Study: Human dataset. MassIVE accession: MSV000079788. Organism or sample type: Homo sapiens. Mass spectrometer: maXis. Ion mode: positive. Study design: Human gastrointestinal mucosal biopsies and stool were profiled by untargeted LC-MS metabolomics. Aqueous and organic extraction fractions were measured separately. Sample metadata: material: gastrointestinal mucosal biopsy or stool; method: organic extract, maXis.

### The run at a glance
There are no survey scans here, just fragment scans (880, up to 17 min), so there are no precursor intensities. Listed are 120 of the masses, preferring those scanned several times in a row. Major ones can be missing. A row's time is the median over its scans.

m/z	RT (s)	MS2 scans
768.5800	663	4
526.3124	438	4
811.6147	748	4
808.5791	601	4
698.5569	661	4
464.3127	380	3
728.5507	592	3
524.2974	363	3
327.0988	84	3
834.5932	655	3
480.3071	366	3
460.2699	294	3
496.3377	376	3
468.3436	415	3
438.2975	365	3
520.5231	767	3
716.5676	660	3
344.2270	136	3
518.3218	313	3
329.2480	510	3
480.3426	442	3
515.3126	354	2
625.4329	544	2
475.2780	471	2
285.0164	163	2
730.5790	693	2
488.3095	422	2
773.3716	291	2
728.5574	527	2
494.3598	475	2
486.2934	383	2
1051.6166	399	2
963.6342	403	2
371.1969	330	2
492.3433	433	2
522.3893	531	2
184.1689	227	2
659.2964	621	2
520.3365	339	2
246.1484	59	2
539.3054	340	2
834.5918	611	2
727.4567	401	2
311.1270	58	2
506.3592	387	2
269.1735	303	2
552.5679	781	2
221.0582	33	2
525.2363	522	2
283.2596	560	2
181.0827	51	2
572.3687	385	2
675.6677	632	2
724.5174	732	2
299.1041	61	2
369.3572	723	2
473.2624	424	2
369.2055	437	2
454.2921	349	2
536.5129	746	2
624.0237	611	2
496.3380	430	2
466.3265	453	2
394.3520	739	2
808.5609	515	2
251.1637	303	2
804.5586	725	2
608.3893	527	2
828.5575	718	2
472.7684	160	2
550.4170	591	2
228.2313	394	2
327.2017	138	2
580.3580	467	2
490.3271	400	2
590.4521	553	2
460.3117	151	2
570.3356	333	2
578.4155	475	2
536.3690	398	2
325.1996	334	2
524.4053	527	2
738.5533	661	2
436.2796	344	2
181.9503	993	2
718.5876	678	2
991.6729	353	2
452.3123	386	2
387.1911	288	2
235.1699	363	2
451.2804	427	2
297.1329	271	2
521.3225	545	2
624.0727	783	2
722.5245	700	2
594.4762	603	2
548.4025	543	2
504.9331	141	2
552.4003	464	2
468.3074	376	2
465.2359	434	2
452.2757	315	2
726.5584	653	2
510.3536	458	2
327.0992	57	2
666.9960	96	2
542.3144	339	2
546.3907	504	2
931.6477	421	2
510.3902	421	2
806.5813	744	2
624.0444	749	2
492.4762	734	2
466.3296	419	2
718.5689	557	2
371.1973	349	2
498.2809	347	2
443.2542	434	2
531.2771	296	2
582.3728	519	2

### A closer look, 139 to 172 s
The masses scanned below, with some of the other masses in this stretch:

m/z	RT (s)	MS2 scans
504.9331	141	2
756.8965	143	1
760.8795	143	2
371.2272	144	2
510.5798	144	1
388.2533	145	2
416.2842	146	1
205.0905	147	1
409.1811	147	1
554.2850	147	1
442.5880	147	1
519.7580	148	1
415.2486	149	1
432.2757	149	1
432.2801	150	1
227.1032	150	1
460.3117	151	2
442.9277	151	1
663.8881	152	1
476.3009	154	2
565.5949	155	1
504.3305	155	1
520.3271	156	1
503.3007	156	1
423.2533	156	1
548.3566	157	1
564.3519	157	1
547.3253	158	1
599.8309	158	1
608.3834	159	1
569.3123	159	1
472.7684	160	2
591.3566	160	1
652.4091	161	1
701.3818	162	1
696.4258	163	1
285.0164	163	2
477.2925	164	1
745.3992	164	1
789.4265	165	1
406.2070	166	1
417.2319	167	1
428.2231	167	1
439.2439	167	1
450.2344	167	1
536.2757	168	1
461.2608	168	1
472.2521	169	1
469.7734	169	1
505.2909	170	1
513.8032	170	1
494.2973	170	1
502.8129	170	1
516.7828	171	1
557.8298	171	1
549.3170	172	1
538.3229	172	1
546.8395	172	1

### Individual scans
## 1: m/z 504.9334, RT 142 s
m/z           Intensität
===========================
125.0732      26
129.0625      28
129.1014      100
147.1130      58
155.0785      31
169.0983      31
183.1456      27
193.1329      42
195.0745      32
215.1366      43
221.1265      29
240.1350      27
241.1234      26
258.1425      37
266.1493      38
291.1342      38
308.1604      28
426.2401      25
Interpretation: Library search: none. No formula scored well.

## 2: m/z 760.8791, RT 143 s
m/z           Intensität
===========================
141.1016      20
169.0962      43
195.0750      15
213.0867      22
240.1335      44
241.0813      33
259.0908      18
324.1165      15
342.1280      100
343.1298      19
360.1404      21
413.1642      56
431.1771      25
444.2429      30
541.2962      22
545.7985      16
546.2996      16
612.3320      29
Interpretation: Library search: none. No formula scored well.

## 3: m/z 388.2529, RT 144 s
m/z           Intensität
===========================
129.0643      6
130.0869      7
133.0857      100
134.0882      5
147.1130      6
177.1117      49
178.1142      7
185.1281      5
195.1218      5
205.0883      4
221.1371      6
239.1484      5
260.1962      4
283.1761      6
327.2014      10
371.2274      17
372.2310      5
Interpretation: [M+NH4]+ of C16H34O9, probably Octaethylene glycol, OCCOCCOCCOCCOCCOCCOCCOCCO. Estimated probability 0.87. Likely class: Organooxygen compounds.
Possible structures for C16H34O9 [M+NH4]+ (probability):
- Octaethylene glycol, OCCOCCOCCOCCOCCOCCOCCOCCO, p=0.87
- something else, p=0.13

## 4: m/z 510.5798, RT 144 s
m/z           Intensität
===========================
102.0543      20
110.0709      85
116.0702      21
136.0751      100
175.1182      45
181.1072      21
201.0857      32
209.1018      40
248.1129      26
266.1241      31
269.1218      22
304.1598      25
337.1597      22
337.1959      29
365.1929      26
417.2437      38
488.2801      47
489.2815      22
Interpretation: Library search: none. No formula scored well. Small ions: 116.0702 C5H10NO2+, 102.0543 C4H8NO2+.

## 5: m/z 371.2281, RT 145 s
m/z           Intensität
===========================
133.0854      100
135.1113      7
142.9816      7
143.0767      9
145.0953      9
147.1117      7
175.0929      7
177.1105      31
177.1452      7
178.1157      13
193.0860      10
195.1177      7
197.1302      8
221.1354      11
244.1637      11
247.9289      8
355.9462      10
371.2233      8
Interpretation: Comes out with scan 3, and the two masses fit one molecule, C16H34O9, as [M+NH4]+ there and [M+H]+ here. The ion is then C16H35O9+.

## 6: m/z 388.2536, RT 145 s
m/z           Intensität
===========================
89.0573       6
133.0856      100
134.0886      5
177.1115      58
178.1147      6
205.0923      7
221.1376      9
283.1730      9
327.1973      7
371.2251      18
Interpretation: [M+NH4]+ of C16H34O9, probably Octaethylene glycol, OCCOCCOCCOCCOCCOCCOCCOCCO. This scan alone may not settle the call. Estimated probability 0.76.
Possible structures for C16H34O9 [M+NH4]+ (probability):
- Octaethylene glycol, OCCOCCOCCOCCOCCOCCOCCOCCO, p=0.76
- something else, p=0.24

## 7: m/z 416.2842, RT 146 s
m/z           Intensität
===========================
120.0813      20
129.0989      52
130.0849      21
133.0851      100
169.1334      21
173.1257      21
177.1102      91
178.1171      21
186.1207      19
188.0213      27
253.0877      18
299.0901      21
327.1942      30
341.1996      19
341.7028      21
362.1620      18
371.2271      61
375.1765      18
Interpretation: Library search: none. No formula scored well. Precursor loses C2H7N to 371.2271. Small ions: 120.0813 C8H10N+.

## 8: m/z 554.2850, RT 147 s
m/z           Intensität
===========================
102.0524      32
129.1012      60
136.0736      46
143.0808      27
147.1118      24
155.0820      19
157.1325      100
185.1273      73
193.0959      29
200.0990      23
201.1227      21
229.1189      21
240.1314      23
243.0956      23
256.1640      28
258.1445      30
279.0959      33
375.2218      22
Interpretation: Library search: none. No formula scored well. Small ions: 147.1118 C6H15N2O2+.

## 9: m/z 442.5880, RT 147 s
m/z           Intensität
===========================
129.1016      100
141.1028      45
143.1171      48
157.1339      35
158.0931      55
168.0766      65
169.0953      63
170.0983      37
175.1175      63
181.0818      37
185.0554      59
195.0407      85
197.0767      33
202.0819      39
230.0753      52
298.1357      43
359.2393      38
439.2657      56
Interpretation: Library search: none. No formula scored well. Small ions: 157.1339 C8H17N2O+, 141.1028 C7H13N2O+.

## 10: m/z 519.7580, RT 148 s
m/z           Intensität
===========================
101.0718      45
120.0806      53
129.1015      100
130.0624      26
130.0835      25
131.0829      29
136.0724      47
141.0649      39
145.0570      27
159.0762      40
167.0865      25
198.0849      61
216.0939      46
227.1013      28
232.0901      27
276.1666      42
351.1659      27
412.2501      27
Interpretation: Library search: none. No formula scored well. Small ions: 120.0806 C8H10N+, 101.0718 C4H9N2O+.

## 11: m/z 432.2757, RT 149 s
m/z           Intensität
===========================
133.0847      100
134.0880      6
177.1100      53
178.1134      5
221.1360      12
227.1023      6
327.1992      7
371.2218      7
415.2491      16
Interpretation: Tentatively Nonaethylene glycol, OCCOCCOCCOCCOCCOCCOCCOCCOCCO or a related isomer (C18H38O10, [M+NH4]+). This scan alone may not settle the call. Estimated probability 0.62.
Possible structures for C18H38O10 [M+NH4]+ (probability):
- Nonaethylene glycol, OCCOCCOCCOCCOCCOCCOCCOCCOCCO, p=0.43
- something else, p=0.57

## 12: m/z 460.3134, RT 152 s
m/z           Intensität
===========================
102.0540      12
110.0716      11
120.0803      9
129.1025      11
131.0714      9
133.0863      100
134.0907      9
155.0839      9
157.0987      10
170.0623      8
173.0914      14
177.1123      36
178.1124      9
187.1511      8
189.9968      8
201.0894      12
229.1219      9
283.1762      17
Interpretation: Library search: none. No formula scored well. Small ions: 120.0803 C8H10N+, 102.0540 C4H8NO2+.

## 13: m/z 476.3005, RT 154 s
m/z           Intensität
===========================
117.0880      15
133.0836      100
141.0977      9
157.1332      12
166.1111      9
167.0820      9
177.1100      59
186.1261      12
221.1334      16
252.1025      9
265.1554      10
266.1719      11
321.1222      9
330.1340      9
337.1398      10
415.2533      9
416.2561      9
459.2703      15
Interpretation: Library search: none. No formula scored well.

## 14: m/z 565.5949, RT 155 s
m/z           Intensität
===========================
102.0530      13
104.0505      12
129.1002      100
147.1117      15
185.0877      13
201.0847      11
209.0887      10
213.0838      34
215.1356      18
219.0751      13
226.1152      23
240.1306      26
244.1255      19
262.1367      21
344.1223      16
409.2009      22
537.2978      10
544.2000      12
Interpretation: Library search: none. No formula scored well. Small ions: 147.1117 C6H15N2O2+, 104.0505 C7H6N+.

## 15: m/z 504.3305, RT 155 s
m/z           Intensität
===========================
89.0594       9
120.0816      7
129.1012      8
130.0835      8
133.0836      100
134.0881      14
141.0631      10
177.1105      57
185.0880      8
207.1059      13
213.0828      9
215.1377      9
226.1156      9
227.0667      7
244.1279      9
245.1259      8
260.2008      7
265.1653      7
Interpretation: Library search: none. No formula scored well. Small ions: 120.0816 C8H10N+, 89.0594 C4H9O2+.

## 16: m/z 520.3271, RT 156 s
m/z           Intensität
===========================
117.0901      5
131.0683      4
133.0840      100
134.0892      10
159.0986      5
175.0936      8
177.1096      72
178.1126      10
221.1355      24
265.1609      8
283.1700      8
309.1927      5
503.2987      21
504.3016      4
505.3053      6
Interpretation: Best ion formula, uncertain: C22H50NO12+. This scan alone may not settle the call. Much of the strong signal is not assigned to this ion.

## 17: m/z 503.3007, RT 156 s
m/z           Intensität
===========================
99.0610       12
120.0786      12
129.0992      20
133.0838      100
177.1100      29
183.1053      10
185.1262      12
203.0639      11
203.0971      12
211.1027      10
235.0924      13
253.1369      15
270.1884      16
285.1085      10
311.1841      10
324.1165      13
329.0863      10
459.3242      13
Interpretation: Best ion formula, uncertain: C22H47O12+. This scan alone may not settle the call. Much of the strong signal is not assigned to this ion.

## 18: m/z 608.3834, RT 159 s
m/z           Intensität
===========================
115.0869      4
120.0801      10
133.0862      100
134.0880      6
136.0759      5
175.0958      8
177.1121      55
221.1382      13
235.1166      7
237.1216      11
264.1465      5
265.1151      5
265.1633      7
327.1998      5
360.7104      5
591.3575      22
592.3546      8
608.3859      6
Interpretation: [M+NH4]+ of C26H54O14, probably HO-PEG13-OH, OCCOCCOCCOCCOCCOCCOCCOCCOCCOCCOCCOCCOCCO. Estimated probability 0.70. Likely class: Organooxygen compounds.
Possible structures for C26H54O14 [M+NH4]+ (probability):
- HO-PEG13-OH, OCCOCCOCCOCCOCCOCCOCCOCCOCCOCCOCCOCCOCCO, p=0.70
- something else, p=0.30

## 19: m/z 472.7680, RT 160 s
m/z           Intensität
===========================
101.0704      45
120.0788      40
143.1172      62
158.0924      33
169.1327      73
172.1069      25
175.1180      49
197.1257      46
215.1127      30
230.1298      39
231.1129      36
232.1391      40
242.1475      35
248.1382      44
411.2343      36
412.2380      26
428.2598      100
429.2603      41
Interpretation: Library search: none. No formula scored well. Small ions: 101.0704 C4H9N2O+.

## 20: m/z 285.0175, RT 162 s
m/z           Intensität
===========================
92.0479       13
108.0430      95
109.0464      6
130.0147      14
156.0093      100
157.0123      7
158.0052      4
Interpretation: Likely formula C10H9ClN4O2S ([M+H]+, ion C10H10ClN4O2S+). Estimated probability 1.00. Likely class: Benzene and substituted derivatives.

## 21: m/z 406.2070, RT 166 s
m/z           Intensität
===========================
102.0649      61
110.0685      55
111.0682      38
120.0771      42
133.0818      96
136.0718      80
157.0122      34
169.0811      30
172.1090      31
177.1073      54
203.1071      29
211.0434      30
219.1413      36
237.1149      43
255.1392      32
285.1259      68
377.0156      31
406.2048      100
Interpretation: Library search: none. No formula scored well. Small ions: 102.0649 C3H8N3O+.

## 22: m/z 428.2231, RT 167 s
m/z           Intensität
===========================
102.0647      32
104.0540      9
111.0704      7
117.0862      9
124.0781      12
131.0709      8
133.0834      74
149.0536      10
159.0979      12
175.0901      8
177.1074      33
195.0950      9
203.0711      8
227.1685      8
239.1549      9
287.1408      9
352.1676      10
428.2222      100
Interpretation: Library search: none. No formula scored well. Small ions: 102.0647 C3H8N3O+.

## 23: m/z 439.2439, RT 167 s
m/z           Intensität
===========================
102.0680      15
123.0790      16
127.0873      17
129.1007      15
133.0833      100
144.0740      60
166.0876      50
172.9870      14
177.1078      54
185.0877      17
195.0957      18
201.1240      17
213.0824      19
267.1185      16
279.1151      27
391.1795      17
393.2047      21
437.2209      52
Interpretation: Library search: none. No formula scored well. Precursor loses C2H6O to 393.2047. Small ions: 127.0873 C6H11N2O+.

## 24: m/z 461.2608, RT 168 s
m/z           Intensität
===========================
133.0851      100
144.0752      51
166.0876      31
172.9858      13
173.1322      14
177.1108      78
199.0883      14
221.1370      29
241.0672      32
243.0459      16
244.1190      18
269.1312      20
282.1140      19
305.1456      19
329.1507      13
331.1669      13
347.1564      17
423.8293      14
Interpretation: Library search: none. No formula scored well. Small ions: 173.1322 C13H17+, 144.0752 C5H10N3O2+.

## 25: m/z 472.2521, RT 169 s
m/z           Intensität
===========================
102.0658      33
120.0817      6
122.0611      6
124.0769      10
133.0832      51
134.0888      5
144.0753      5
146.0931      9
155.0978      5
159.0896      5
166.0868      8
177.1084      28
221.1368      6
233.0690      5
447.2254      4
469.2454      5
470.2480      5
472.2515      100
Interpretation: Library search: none. No formula scored well. Small ions: 144.0753 C5H10N3O2+, 120.0817 C8H10N+.

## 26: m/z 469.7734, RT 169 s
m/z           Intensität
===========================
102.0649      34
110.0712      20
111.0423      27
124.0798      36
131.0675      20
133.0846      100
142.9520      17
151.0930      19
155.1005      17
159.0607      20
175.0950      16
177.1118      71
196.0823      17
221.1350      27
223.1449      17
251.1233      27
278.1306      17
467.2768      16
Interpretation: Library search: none. No formula scored well. Small ions: 102.0649 C3H8N3O+.

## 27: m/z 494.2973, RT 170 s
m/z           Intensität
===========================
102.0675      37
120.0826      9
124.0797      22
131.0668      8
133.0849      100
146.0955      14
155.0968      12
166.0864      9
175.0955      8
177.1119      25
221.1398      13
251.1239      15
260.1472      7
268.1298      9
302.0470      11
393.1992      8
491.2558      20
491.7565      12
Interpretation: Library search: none. No formula scored well.

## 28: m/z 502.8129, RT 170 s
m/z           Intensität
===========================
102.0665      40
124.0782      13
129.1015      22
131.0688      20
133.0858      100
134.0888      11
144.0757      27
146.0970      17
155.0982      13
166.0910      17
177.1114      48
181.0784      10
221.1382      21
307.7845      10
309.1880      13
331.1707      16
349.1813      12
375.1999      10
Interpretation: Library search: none. No formula scored well. Small ions: 146.0970 C10H12N+.

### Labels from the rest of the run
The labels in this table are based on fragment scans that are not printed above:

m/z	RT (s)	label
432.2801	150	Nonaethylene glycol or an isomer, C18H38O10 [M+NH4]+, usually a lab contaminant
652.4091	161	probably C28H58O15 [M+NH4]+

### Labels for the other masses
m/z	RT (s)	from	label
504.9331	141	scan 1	unknown
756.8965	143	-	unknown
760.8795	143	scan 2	unknown
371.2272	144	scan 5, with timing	probably [M+H]+ of the molecule that gives 388.2533 (likely Octaethylene glycol), usually a lab contaminant
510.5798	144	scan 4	unknown
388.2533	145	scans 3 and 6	likely Octaethylene glycol, C16H34O9 [M+NH4]+, usually a lab contaminant
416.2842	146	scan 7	unknown
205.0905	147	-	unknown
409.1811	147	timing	probably [M+K]+ of the molecule that gives 388.2533 (likely Octaethylene glycol), usually a lab contaminant
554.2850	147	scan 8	unknown
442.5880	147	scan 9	unknown
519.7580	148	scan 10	unknown
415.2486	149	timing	probably [M+H]+ of the molecule that gives 432.2757 (tentatively Nonaethylene glycol or an isomer), usually a lab contaminant
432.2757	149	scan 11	tentatively Nonaethylene glycol or an isomer, C18H38O10 [M+NH4]+, usually a lab contaminant
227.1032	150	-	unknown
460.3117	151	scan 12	unknown
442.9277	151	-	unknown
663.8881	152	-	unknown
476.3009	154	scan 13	unknown
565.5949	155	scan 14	unknown
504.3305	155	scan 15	unknown
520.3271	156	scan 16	tentatively C22H50NO12+ (the spectrum may be mixed)
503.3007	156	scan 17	tentatively C22H47O12+ (the spectrum may be mixed)
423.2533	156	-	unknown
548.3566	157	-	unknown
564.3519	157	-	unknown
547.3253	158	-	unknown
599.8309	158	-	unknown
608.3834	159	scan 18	likely HO-PEG13-OH, C26H54O14 [M+NH4]+, usually a lab contaminant
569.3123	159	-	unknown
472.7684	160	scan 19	unknown
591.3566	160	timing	probably [M+H]+ of the molecule that gives 608.3834 (likely HO-PEG13-OH), usually a lab contaminant
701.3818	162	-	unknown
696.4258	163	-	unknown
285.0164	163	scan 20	probably C10H9ClN4O2S [M+H]+
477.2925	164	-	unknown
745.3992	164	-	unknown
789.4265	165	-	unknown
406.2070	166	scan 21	unknown
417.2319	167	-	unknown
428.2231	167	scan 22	unknown
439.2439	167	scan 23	unknown
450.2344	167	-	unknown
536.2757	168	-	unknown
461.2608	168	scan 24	unknown
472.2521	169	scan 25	unknown
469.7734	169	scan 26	unknown
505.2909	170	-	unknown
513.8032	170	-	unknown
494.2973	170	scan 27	unknown
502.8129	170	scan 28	unknown
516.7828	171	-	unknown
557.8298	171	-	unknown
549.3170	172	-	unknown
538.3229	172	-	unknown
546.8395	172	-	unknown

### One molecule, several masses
- At 145 s, 3 masses probably come from one molecule, likely Octaethylene glycol (C16H34O9), usually a lab contaminant: 388.2533 [M+NH4]+, 371.2272 [M+H]+ and 409.1811 [M+K]+.
- At 149 s, 2 masses probably come from one molecule, tentatively Nonaethylene glycol or an isomer (C18H38O10), usually a lab contaminant: 432.2757 [M+NH4]+ and 415.2486 [M+H]+.
- At 159 s, 2 masses probably come from one molecule, likely HO-PEG13-OH (C26H54O14), usually a lab contaminant: 608.3834 [M+NH4]+ and 591.3566 [M+H]+.